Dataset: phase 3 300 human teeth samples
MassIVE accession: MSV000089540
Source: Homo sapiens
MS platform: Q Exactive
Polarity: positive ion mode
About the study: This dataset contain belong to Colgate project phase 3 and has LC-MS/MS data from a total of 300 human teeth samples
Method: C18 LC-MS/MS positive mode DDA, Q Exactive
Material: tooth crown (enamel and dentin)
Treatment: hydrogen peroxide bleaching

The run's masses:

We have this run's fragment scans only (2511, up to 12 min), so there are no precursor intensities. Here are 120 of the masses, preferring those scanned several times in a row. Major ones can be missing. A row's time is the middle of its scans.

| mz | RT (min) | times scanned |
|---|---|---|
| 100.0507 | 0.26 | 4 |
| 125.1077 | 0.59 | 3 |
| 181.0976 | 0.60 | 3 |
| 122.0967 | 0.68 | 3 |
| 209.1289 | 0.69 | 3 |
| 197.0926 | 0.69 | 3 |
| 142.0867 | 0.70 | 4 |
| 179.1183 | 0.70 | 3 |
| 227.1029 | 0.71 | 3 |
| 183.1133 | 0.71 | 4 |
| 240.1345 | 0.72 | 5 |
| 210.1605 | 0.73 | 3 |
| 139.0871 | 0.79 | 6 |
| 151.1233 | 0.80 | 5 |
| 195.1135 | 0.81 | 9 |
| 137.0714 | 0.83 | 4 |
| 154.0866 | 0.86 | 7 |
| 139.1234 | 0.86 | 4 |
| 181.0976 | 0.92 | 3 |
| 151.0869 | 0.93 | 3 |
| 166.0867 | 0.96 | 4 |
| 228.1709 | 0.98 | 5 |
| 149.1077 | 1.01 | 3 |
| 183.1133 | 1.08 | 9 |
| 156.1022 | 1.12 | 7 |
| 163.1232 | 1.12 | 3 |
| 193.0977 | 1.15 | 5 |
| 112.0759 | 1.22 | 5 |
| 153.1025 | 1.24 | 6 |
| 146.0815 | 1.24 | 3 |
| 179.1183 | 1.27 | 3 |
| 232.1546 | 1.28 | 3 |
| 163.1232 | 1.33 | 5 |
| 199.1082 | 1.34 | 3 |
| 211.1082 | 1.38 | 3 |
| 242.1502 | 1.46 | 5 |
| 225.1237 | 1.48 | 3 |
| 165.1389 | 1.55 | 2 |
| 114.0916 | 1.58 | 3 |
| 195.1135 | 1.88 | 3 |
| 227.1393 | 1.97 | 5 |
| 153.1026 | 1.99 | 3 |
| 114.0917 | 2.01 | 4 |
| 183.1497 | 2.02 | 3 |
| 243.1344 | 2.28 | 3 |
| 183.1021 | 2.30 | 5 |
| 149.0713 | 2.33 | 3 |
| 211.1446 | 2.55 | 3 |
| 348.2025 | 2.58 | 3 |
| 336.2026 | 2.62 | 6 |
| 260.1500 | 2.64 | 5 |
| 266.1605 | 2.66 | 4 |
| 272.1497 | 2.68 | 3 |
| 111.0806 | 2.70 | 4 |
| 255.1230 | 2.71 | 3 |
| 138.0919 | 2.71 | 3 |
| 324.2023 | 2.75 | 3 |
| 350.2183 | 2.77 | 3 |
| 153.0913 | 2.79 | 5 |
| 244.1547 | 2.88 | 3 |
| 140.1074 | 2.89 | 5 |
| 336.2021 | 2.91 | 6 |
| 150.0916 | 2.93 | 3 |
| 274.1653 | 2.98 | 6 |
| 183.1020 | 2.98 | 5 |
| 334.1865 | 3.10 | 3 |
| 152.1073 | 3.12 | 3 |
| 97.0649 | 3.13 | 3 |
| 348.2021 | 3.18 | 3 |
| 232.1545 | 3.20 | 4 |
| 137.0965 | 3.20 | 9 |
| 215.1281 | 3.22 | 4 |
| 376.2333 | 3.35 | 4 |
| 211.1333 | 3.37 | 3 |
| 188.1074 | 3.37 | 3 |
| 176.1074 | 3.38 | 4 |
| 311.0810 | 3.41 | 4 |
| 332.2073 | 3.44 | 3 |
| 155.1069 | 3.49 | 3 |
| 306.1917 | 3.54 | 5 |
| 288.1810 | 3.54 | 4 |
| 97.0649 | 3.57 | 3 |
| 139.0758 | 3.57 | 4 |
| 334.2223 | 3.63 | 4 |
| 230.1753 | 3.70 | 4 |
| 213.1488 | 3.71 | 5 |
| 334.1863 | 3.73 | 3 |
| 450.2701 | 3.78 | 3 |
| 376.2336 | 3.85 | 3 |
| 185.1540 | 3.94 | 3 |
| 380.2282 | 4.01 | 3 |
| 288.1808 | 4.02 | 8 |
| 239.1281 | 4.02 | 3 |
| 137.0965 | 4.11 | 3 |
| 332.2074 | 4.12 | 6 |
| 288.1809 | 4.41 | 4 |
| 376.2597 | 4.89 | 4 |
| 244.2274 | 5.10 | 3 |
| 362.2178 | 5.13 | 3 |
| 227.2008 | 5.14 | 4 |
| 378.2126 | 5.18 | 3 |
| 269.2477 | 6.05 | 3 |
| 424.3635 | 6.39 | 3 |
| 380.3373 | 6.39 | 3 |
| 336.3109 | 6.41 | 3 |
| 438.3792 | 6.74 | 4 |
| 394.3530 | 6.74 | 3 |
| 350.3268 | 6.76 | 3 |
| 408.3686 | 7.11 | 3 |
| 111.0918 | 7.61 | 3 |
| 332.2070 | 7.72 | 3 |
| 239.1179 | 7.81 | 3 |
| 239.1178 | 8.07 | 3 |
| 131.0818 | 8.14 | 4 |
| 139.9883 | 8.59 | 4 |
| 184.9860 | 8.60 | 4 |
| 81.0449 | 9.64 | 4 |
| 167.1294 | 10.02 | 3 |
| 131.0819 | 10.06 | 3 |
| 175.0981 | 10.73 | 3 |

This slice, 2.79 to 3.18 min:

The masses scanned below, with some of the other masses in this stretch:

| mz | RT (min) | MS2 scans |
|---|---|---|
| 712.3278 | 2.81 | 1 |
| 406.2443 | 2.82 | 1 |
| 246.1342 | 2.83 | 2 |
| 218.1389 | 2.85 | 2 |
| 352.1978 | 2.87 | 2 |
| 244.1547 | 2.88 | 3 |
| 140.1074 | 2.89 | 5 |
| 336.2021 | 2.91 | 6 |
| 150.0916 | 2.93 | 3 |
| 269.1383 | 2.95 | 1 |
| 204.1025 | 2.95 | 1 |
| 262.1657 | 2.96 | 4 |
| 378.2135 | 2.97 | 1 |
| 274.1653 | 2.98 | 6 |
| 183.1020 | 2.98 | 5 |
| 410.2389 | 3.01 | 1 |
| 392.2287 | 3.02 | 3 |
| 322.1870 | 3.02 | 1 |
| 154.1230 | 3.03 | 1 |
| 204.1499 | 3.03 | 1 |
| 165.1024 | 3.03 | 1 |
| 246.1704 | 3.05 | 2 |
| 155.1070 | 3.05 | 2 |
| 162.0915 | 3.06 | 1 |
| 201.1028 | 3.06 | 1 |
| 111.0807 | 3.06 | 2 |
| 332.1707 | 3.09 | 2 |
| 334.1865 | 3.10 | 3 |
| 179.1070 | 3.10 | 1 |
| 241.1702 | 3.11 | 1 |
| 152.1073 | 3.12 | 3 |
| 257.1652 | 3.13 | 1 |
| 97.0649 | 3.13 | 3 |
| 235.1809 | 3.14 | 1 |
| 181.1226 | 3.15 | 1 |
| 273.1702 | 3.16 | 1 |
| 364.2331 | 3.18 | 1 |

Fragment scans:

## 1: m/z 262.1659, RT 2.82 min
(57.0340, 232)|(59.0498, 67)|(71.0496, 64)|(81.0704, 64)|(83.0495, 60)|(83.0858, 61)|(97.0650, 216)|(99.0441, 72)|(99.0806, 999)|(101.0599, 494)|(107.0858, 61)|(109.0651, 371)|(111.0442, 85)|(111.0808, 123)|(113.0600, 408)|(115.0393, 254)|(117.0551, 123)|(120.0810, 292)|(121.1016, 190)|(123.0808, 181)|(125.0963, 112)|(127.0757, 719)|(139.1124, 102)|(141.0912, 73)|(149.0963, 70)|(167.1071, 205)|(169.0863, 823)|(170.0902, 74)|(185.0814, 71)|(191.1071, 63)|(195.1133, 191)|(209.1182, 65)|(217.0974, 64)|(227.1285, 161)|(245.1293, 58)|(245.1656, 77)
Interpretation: Ion formula C12H24NO5+; adduct and structure open.
Peak assignments:
57.0340 = C3H5O+
59.0498 = C3H7O+
71.0496 = C4H7O+
81.0704 = C6H9+
83.0495 = C5H7O+
83.0858 = C6H11+
97.0650 = C6H9O+
99.0441 = C5H7O2+
99.0806 = C6H11O+
101.0599 = C5H9O2+
107.0858 = C8H11+
109.0651 = C7H9O+
111.0442 = C6H7O2+
111.0808 = C7H11O+
113.0600 = C6H9O2+
115.0393 = C5H7O3+
117.0551 = C5H9O3+
121.1016 = C9H13+
125.0963 = C8H13O+
127.0757 = C7H11O2+
139.1124 = C9H15O+
141.0912 = C8H13O2+
149.0963 = C10H13O+
167.1071 = C10H15O2+
169.0863 = C9H13O3+
185.0814 = C9H13O4+
191.1071 = C12H15O2+
209.1182 = C12H17O3+ loss of 2 H2O + NH3
227.1285 = C12H19O4+ loss of H2O + NH3

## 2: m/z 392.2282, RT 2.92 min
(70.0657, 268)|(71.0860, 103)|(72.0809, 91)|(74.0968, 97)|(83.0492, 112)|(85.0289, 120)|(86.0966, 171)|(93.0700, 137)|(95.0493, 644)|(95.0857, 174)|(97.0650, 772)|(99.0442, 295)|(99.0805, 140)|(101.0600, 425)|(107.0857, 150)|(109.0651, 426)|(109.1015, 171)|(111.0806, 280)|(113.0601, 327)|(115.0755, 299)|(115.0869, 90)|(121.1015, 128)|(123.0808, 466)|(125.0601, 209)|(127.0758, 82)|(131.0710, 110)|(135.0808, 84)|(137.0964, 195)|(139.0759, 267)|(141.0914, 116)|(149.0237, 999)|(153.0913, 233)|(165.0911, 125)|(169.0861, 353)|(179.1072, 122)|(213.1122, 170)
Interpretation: Ion formula C18H34NO8+; adduct and structure open.
Peak assignments:
71.0860 = C5H11+
83.0492 = C5H7O+
85.0289 = C4H5O2+
93.0700 = C7H9+
95.0493 = C6H7O+
95.0857 = C7H11+
97.0650 = C6H9O+
99.0442 = C5H7O2+
99.0805 = C6H11O+
101.0600 = C5H9O2+
107.0857 = C8H11+
109.0651 = C7H9O+
109.1015 = C8H13+
111.0806 = C7H11O+
113.0601 = C6H9O2+
115.0755 = C6H11O2+
121.1015 = C9H13+
125.0601 = C7H9O2+
127.0758 = C7H11O2+
131.0710 = C6H11O3+
135.0808 = C9H11O+
137.0964 = C9H13O+
139.0759 = C8H11O2+
141.0914 = C8H13O2+
149.0237 = C8H5O3+
153.0913 = C9H13O2+
165.0911 = C10H13O2+
169.0861 = C9H13O3+
179.1072 = C11H15O2+
213.1122 = C11H17O4+

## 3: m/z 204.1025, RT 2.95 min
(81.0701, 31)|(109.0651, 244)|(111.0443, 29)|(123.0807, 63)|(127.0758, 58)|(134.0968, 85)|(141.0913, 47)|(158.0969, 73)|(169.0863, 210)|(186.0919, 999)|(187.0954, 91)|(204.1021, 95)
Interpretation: Ion C12H14NO2+, likely [M+H]+ of C12H13NO2; structure open.
Peak assignments:
109.0651 = C7H9O+ loss of C5H5NO
127.0758 = C7H11O2+ loss of C5H3N
134.0968 = C9H12N+ loss of C3H2O2
158.0969 = C11H12N+ loss of CH2O2
186.0919 = C12H12NO+ loss of H2O
204.1021 = precursor
Chance of each structure for C12H13NO2 [M+H]+:
3-[(phenylamino)methylidene]pentane-2,4-dione, CC(=O)C(=CNc1ccccc1)C(C)=O (0.25)
not listed (0.75)

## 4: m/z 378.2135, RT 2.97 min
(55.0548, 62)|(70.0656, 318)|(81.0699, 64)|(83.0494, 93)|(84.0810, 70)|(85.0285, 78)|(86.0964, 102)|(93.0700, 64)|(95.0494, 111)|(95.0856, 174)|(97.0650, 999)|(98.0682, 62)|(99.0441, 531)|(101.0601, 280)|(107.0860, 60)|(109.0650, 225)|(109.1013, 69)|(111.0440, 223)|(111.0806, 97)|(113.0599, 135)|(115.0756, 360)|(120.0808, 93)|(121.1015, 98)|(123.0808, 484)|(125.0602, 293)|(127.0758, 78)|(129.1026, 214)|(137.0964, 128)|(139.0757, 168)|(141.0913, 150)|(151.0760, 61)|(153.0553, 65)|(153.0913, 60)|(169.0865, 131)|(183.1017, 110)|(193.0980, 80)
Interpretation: Ion formula C17H32NO8+; adduct and structure open.
Peak assignments:
55.0548 = C4H7+
81.0699 = C6H9+
83.0494 = C5H7O+
85.0285 = C4H5O2+
93.0700 = C7H9+
95.0494 = C6H7O+
95.0856 = C7H11+
97.0650 = C6H9O+
99.0441 = C5H7O2+
101.0601 = C5H9O2+
107.0860 = C8H11+
109.0650 = C7H9O+
109.1013 = C8H13+
111.0440 = C6H7O2+
111.0806 = C7H11O+
113.0599 = C6H9O2+
115.0756 = C6H11O2+
121.1015 = C9H13+
125.0602 = C7H9O2+
127.0758 = C7H11O2+
137.0964 = C9H13O+
139.0757 = C8H11O2+
141.0913 = C8H13O2+
151.0760 = C9H11O2+
153.0553 = C8H9O3+
153.0913 = C9H13O2+
169.0865 = C9H13O3+
183.1017 = C10H15O3+

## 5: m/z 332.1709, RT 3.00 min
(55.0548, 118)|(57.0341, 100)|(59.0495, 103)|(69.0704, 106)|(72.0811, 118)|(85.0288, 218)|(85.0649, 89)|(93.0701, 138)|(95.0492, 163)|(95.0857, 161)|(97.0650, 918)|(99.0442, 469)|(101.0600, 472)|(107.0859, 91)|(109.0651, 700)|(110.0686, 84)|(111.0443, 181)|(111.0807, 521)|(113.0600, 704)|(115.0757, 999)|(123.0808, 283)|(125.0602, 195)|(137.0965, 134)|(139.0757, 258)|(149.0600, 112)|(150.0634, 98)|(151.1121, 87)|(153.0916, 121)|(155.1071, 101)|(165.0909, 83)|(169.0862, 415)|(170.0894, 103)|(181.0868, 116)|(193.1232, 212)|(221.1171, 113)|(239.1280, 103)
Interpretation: Best ion formula, uncertain: C15H26NO7+.
Peak assignments:
55.0548 = C4H7+
57.0341 = C3H5O+
59.0495 = C3H7O+
69.0704 = C5H9+
85.0288 = C4H5O2+
85.0649 = C5H9O+
93.0701 = C7H9+
95.0492 = C6H7O+
95.0857 = C7H11+
97.0650 = C6H9O+
99.0442 = C5H7O2+
101.0600 = C5H9O2+
107.0859 = C8H11+
109.0651 = C7H9O+
111.0443 = C6H7O2+
111.0807 = C7H11O+
113.0600 = C6H9O2+
115.0757 = C6H11O2+
125.0602 = C7H9O2+
137.0965 = C9H13O+
139.0757 = C8H11O2+
149.0600 = C9H9O2+
151.1121 = C10H15O+
153.0916 = C9H13O2+
155.1071 = C9H15O2+
165.0909 = C10H13O2+
169.0862 = C9H13O3+
181.0868 = C10H13O3+
193.1232 = C12H17O2+
221.1171 = C13H17O3+
239.1280 = C13H19O4+ loss of C2H7NO3

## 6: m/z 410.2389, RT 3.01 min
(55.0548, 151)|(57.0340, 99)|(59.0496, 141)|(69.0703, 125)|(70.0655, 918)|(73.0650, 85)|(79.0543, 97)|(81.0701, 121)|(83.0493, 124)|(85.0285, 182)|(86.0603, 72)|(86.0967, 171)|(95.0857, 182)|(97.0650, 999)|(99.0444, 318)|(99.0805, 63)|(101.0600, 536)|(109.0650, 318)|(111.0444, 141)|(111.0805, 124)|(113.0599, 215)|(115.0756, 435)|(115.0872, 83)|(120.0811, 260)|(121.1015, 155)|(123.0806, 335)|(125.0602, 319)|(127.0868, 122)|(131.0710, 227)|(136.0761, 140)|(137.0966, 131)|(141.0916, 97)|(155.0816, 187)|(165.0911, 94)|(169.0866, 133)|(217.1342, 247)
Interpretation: Ion formula C18H36NO9+; adduct and structure open.
Peak assignments:
55.0548 = C4H7+
57.0340 = C3H5O+
59.0496 = C3H7O+
69.0703 = C5H9+
73.0650 = C4H9O+
79.0543 = C6H7+
81.0701 = C6H9+
83.0493 = C5H7O+
85.0285 = C4H5O2+
95.0857 = C7H11+
97.0650 = C6H9O+
99.0444 = C5H7O2+
99.0805 = C6H11O+
101.0600 = C5H9O2+
109.0650 = C7H9O+
111.0444 = C6H7O2+
111.0805 = C7H11O+
113.0599 = C6H9O2+
115.0756 = C6H11O2+
121.1015 = C9H13+
125.0602 = C7H9O2+
131.0710 = C6H11O3+
137.0966 = C9H13O+
141.0916 = C8H13O2+
165.0911 = C10H13O2+
169.0866 = C9H13O3+

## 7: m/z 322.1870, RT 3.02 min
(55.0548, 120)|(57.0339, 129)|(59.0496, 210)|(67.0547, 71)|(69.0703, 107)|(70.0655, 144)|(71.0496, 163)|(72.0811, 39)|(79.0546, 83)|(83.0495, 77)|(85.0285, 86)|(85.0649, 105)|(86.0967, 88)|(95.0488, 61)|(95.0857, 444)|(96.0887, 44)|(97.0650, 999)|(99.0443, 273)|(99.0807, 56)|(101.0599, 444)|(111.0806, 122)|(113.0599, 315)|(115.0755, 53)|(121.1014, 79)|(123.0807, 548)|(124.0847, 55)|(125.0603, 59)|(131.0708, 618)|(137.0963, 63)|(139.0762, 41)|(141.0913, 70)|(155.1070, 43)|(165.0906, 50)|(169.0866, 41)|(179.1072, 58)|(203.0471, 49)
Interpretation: Ion C14H28NO7+, likely [M+NH4]+ of C14H24O7; structure open.
Peak assignments:
55.0548 = C4H7+
57.0339 = C3H5O+
59.0496 = C3H7O+
67.0547 = C5H7+
69.0703 = C5H9+
71.0496 = C4H7O+
79.0546 = C6H7+
83.0495 = C5H7O+
85.0285 = C4H5O2+
85.0649 = C5H9O+
95.0488 = C6H7O+
95.0857 = C7H11+
97.0650 = C6H9O+
99.0443 = C5H7O2+
99.0807 = C6H11O+
101.0599 = C5H9O2+
111.0806 = C7H11O+
113.0599 = C6H9O2+
115.0755 = C6H11O2+
121.1014 = C9H13+
125.0603 = C7H9O2+
131.0708 = C6H11O3+
137.0963 = C9H13O+
139.0762 = C8H11O2+
141.0913 = C8H13O2+
155.1070 = C9H15O2+
165.0906 = C10H13O2+
169.0866 = C9H13O3+
179.1072 = C11H15O2+

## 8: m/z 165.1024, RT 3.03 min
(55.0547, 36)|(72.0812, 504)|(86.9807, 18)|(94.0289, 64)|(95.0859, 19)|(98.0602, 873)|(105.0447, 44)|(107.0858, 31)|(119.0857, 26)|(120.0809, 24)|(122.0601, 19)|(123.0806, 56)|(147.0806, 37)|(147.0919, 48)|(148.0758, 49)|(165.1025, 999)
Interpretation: Ion C9H13N2O+, likely [M+H]+ of C9H12N2O; structure open.
Peak assignments:
55.0547 = C4H7+
72.0812 = C4H10N+ loss of C5H3NO
94.0289 = C5H4NO+ loss of C4H9N
98.0602 = C5H8NO+ loss of C4H5N
105.0447 = C6H5N2+ loss of C3H8O
147.0919 = C9H11N2+ loss of H2O
148.0758 = C9H10NO+ loss of NH3
165.1025 = precursor
Chance of each structure for C9H12N2O [M+H]+:
pyrrolidin-1-yl(1H-pyrrol-2-yl)methanone, O=C(c1ccc[nH]1)N1CCCC1 (0.13)
3-(dimethylamino)-1-(1H-pyrrol-2-yl)prop-2-en-1-one, CN(C)C=CC(=O)c1ccc[nH]1 (0.05)
not listed (0.82)

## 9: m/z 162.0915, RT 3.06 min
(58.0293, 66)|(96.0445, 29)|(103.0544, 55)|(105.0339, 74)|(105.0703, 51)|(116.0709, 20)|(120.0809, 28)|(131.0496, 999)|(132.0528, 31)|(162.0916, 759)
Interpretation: Ion formula C10H12NO+; adduct and structure open.
Peak assignments:
58.0293 = C2H4NO+
103.0544 = C8H7+ loss of C2H5NO
105.0339 = C7H5O+ loss of C3H7N
105.0703 = C8H9+ loss of C2H3NO
131.0496 = C9H7O+ loss of CH5N
162.0916 = precursor

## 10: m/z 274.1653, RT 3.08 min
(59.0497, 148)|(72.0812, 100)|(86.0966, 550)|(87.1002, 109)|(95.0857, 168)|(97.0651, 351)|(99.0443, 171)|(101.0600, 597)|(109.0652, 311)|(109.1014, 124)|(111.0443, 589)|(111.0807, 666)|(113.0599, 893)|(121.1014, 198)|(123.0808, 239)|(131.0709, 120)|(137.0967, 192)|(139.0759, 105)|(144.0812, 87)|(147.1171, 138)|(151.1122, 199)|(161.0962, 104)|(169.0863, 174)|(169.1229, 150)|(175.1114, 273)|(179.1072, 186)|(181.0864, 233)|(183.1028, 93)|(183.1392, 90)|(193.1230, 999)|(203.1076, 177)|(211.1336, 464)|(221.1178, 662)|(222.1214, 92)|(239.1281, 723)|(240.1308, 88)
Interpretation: Ion formula C13H24NO5+; adduct and structure open.
Peak assignments:
59.0497 = C3H7O+
95.0857 = C7H11+
97.0651 = C6H9O+
99.0443 = C5H7O2+
101.0600 = C5H9O2+
109.0652 = C7H9O+
109.1014 = C8H13+
111.0443 = C6H7O2+
111.0807 = C7H11O+
113.0599 = C6H9O2+
121.1014 = C9H13+
131.0709 = C6H11O3+
137.0967 = C9H13O+
139.0759 = C8H11O2+
147.1171 = C11H15+
151.1122 = C10H15O+
161.0962 = C11H13O+
169.0863 = C9H13O3+
169.1229 = C10H17O2+
175.1114 = C12H15O+
179.1072 = C11H15O2+
181.0864 = C10H13O3+
183.1028 = C10H15O3+ loss of C3H9NO2
183.1392 = C11H19O2+ loss of C2H5NO3
193.1230 = C12H17O2+
203.1076 = C13H15O2+
211.1336 = C12H19O3+ loss of CH5NO2
221.1178 = C13H17O3+ loss of 2 H2O + NH3
239.1281 = C13H19O4+ loss of H2O + NH3

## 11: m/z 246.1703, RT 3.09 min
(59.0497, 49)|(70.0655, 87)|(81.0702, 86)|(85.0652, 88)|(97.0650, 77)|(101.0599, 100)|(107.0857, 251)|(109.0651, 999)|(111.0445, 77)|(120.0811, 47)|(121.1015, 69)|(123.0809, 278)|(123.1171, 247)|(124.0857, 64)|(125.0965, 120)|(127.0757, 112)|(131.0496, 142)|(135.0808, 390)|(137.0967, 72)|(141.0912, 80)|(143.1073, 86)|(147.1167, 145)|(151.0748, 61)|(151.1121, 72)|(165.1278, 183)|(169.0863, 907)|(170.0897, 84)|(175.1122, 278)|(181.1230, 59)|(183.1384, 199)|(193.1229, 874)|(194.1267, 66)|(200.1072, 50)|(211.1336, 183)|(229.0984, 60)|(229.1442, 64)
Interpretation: Ion formula C12H24NO4+; adduct and structure open.
Peak assignments:
59.0497 = C3H7O+
81.0702 = C6H9+
85.0652 = C5H9O+
97.0650 = C6H9O+
101.0599 = C5H9O2+
107.0857 = C8H11+
109.0651 = C7H9O+
111.0445 = C6H7O2+
121.1015 = C9H13+
123.1171 = C9H15+
125.0965 = C8H13O+
127.0757 = C7H11O2+
131.0496 = C9H7O+
135.0808 = C9H11O+
137.0967 = C9H13O+
141.0912 = C8H13O2+
143.1073 = C8H15O2+
147.1167 = C11H15+
151.0748 = C9H11O2+
151.1121 = C10H15O+
165.1278 = C11H17O+
169.0863 = C9H13O3+
175.1122 = C12H15O+
181.1230 = C11H17O2+
183.1384 = C11H19O2+ loss of CH5NO2
193.1229 = C12H17O2+ loss of 2 H2O + NH3
211.1336 = C12H19O3+ loss of H2O + NH3
229.1442 = C12H21O4+ loss of NH3

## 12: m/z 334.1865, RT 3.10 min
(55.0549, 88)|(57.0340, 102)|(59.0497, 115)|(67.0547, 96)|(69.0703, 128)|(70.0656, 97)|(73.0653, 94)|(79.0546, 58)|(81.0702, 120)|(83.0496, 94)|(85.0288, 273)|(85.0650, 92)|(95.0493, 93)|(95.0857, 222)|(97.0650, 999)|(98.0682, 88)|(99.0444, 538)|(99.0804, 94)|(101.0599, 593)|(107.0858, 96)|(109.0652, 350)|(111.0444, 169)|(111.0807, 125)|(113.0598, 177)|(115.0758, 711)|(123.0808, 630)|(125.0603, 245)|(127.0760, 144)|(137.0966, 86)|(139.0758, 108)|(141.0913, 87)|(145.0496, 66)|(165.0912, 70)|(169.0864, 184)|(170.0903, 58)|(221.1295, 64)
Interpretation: Ion formula C15H28NO7+; adduct and structure open.
Peak assignments:
55.0549 = C4H7+
57.0340 = C3H5O+
59.0497 = C3H7O+
67.0547 = C5H7+
69.0703 = C5H9+
73.0653 = C4H9O+
79.0546 = C6H7+
81.0702 = C6H9+
83.0496 = C5H7O+
85.0288 = C4H5O2+
85.0650 = C5H9O+
95.0493 = C6H7O+
95.0857 = C7H11+
97.0650 = C6H9O+
99.0444 = C5H7O2+
99.0804 = C6H11O+
101.0599 = C5H9O2+
107.0858 = C8H11+
109.0652 = C7H9O+
111.0444 = C6H7O2+
111.0807 = C7H11O+
113.0598 = C6H9O2+
115.0758 = C6H11O2+
125.0603 = C7H9O2+
127.0760 = C7H11O2+
137.0966 = C9H13O+
139.0758 = C8H11O2+
141.0913 = C8H13O2+
145.0496 = C6H9O4+
165.0912 = C10H13O2+
169.0864 = C9H13O3+

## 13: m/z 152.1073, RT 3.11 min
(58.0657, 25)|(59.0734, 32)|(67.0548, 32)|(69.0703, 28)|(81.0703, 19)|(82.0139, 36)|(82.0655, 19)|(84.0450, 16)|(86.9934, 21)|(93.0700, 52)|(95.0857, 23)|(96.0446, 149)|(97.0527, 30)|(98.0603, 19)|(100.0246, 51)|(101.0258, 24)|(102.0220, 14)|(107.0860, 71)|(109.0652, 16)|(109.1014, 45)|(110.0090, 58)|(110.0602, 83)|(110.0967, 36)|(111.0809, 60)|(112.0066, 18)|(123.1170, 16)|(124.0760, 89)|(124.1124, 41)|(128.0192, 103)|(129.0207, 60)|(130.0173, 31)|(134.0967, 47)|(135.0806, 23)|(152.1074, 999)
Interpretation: Ion formula C9H14NO+; adduct and structure open.
Peak assignments:
58.0657 = C3H8N+ loss of C6H6O
67.0548 = C5H7+ loss of C4H7NO
69.0703 = C5H9+ loss of C4H5NO
81.0703 = C6H9+ loss of C3H5NO
82.0655 = C5H8N+ loss of C4H6O
84.0450 = C4H6NO+ loss of C5H8
93.0700 = C7H9+ loss of C2H5NO
95.0857 = C7H11+ loss of C2H3NO
96.0446 = C5H6NO+ loss of C4H8
98.0603 = C5H8NO+ loss of C4H6
107.0860 = C8H11+ loss of CH3NO
109.0652 = C7H9O+ loss of C2H5N
109.1014 = C8H13+ loss of HNCO
110.0602 = C6H8NO+ loss of C3H6
110.0967 = C7H12N+ loss of C2H2O
111.0809 = C7H11O+ loss of C2H3N
124.0760 = C7H10NO+ loss of C2H4
124.1124 = C8H14N+ loss of CO
134.0967 = C9H12N+ loss of H2O
135.0806 = C9H11O+ loss of NH3
152.1074 = precursor

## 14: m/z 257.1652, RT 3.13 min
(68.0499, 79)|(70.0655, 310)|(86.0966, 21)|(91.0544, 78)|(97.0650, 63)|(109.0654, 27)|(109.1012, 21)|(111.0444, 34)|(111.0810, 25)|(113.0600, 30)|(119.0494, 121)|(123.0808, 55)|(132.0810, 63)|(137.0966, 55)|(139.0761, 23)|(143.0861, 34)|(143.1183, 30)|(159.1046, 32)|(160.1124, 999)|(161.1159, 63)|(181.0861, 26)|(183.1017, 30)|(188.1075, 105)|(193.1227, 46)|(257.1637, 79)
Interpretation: Ion formula C16H21N2O+; adduct and structure open.
Peak assignments:
68.0499 = C4H6N+
70.0655 = C4H8N+
91.0544 = C7H7+
97.0650 = C6H9O+
119.0494 = C8H7O+
132.0810 = C9H10N+
137.0966 = C9H13O+
160.1124 = C11H14N+ loss of C5H7NO
188.1075 = C12H14NO+ loss of C4H7N
257.1637 = precursor

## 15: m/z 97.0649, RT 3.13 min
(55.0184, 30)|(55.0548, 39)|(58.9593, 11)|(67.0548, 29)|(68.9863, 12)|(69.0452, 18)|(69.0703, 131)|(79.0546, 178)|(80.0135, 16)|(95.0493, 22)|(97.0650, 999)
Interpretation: Ion formula C6H9O+; adduct and structure open.
Peak assignments:
55.0184 = C3H3O+ loss of C3H6
55.0548 = C4H7+ loss of C2H2O
67.0548 = C5H7+ loss of CH2O
69.0703 = C5H9+ loss of CO
79.0546 = C6H7+ loss of H2O
97.0650 = precursor

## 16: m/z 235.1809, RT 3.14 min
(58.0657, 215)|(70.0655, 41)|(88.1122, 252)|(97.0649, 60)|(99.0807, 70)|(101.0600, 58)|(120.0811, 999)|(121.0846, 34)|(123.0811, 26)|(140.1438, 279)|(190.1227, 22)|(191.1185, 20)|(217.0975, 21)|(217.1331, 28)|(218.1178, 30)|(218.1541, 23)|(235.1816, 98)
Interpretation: Ion C14H23N2O+, likely [M+H]+ of C14H22N2O; structure open. Class: Carboxylic acids and derivatives.
Peak assignments:
58.0657 = C3H8N+
70.0655 = C4H8N+
88.1122 = C5H14N+
97.0649 = C6H9O+
99.0807 = C6H11O+
120.0811 = C8H10N+
140.1438 = C9H18N+ loss of C5H5NO
235.1816 = precursor

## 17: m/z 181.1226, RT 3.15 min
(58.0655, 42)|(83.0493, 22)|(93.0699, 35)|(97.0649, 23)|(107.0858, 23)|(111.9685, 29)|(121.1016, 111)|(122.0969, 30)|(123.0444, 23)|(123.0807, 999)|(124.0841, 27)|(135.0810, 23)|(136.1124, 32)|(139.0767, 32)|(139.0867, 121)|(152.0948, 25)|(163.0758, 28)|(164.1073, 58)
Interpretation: Ion C11H17O2+, likely [M+H]+ of C11H16O2; structure open.
Peak assignments:
121.1016 = C9H13+ loss of C2H4O2
Chance of each structure for C11H16O2 [M+H]+:
3,4,4-trimethyl-5-(2-oxopropyl)cyclopent-2-en-1-one, CC(=O)CC1C(=O)C=C(C)C1(C)C (0.07)
3-methyl-2-(3-oxobutyl)cyclohex-2-en-1-one, CC(=O)CCC1=C(C)CCCC1=O (0.06)
not listed (0.87)

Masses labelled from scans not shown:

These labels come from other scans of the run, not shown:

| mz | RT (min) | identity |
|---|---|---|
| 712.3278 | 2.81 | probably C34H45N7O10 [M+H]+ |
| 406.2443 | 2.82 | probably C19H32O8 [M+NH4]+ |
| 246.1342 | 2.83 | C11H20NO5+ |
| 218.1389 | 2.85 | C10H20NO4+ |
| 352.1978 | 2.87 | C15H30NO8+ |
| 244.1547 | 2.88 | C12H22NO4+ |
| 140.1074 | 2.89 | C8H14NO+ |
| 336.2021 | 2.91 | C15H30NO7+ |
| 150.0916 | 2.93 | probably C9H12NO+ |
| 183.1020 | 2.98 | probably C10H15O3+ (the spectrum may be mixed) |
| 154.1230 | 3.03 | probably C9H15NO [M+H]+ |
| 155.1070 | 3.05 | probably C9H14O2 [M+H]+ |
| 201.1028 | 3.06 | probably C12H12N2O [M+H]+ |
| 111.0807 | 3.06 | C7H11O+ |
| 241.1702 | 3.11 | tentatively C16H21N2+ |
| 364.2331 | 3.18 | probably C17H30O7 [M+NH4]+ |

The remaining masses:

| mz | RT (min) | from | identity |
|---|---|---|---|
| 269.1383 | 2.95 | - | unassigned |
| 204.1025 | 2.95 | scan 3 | probably C12H13NO2 [M+H]+ |
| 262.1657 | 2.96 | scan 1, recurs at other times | C12H24NO5+ (perhaps background, or a peak's tail) |
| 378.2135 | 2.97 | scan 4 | C17H32NO8+ |
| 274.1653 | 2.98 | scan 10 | C13H24NO5+ |
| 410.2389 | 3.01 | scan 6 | C18H36NO9+ |
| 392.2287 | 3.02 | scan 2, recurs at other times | C18H34NO8+ (perhaps background, or a peak's tail) |
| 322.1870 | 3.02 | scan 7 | probably C14H24O7 [M+NH4]+ |
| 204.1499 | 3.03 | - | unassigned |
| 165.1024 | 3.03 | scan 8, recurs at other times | probably C9H12N2O [M+H]+ (perhaps background, or a peak's tail) |
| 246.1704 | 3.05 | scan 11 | C12H24NO4+ |
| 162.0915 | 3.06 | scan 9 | C10H12NO+ |
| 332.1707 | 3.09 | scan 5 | tentatively C15H26NO7+ |
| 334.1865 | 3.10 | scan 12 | C15H28NO7+ |
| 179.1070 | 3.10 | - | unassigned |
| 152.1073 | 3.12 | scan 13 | C9H14NO+ |
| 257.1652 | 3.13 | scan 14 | C16H21N2O+ |
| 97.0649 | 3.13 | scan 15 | C6H9O+ |
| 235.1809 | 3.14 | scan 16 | probably C14H22N2O [M+H]+ |
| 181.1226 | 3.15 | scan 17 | probably C11H16O2 [M+H]+ |
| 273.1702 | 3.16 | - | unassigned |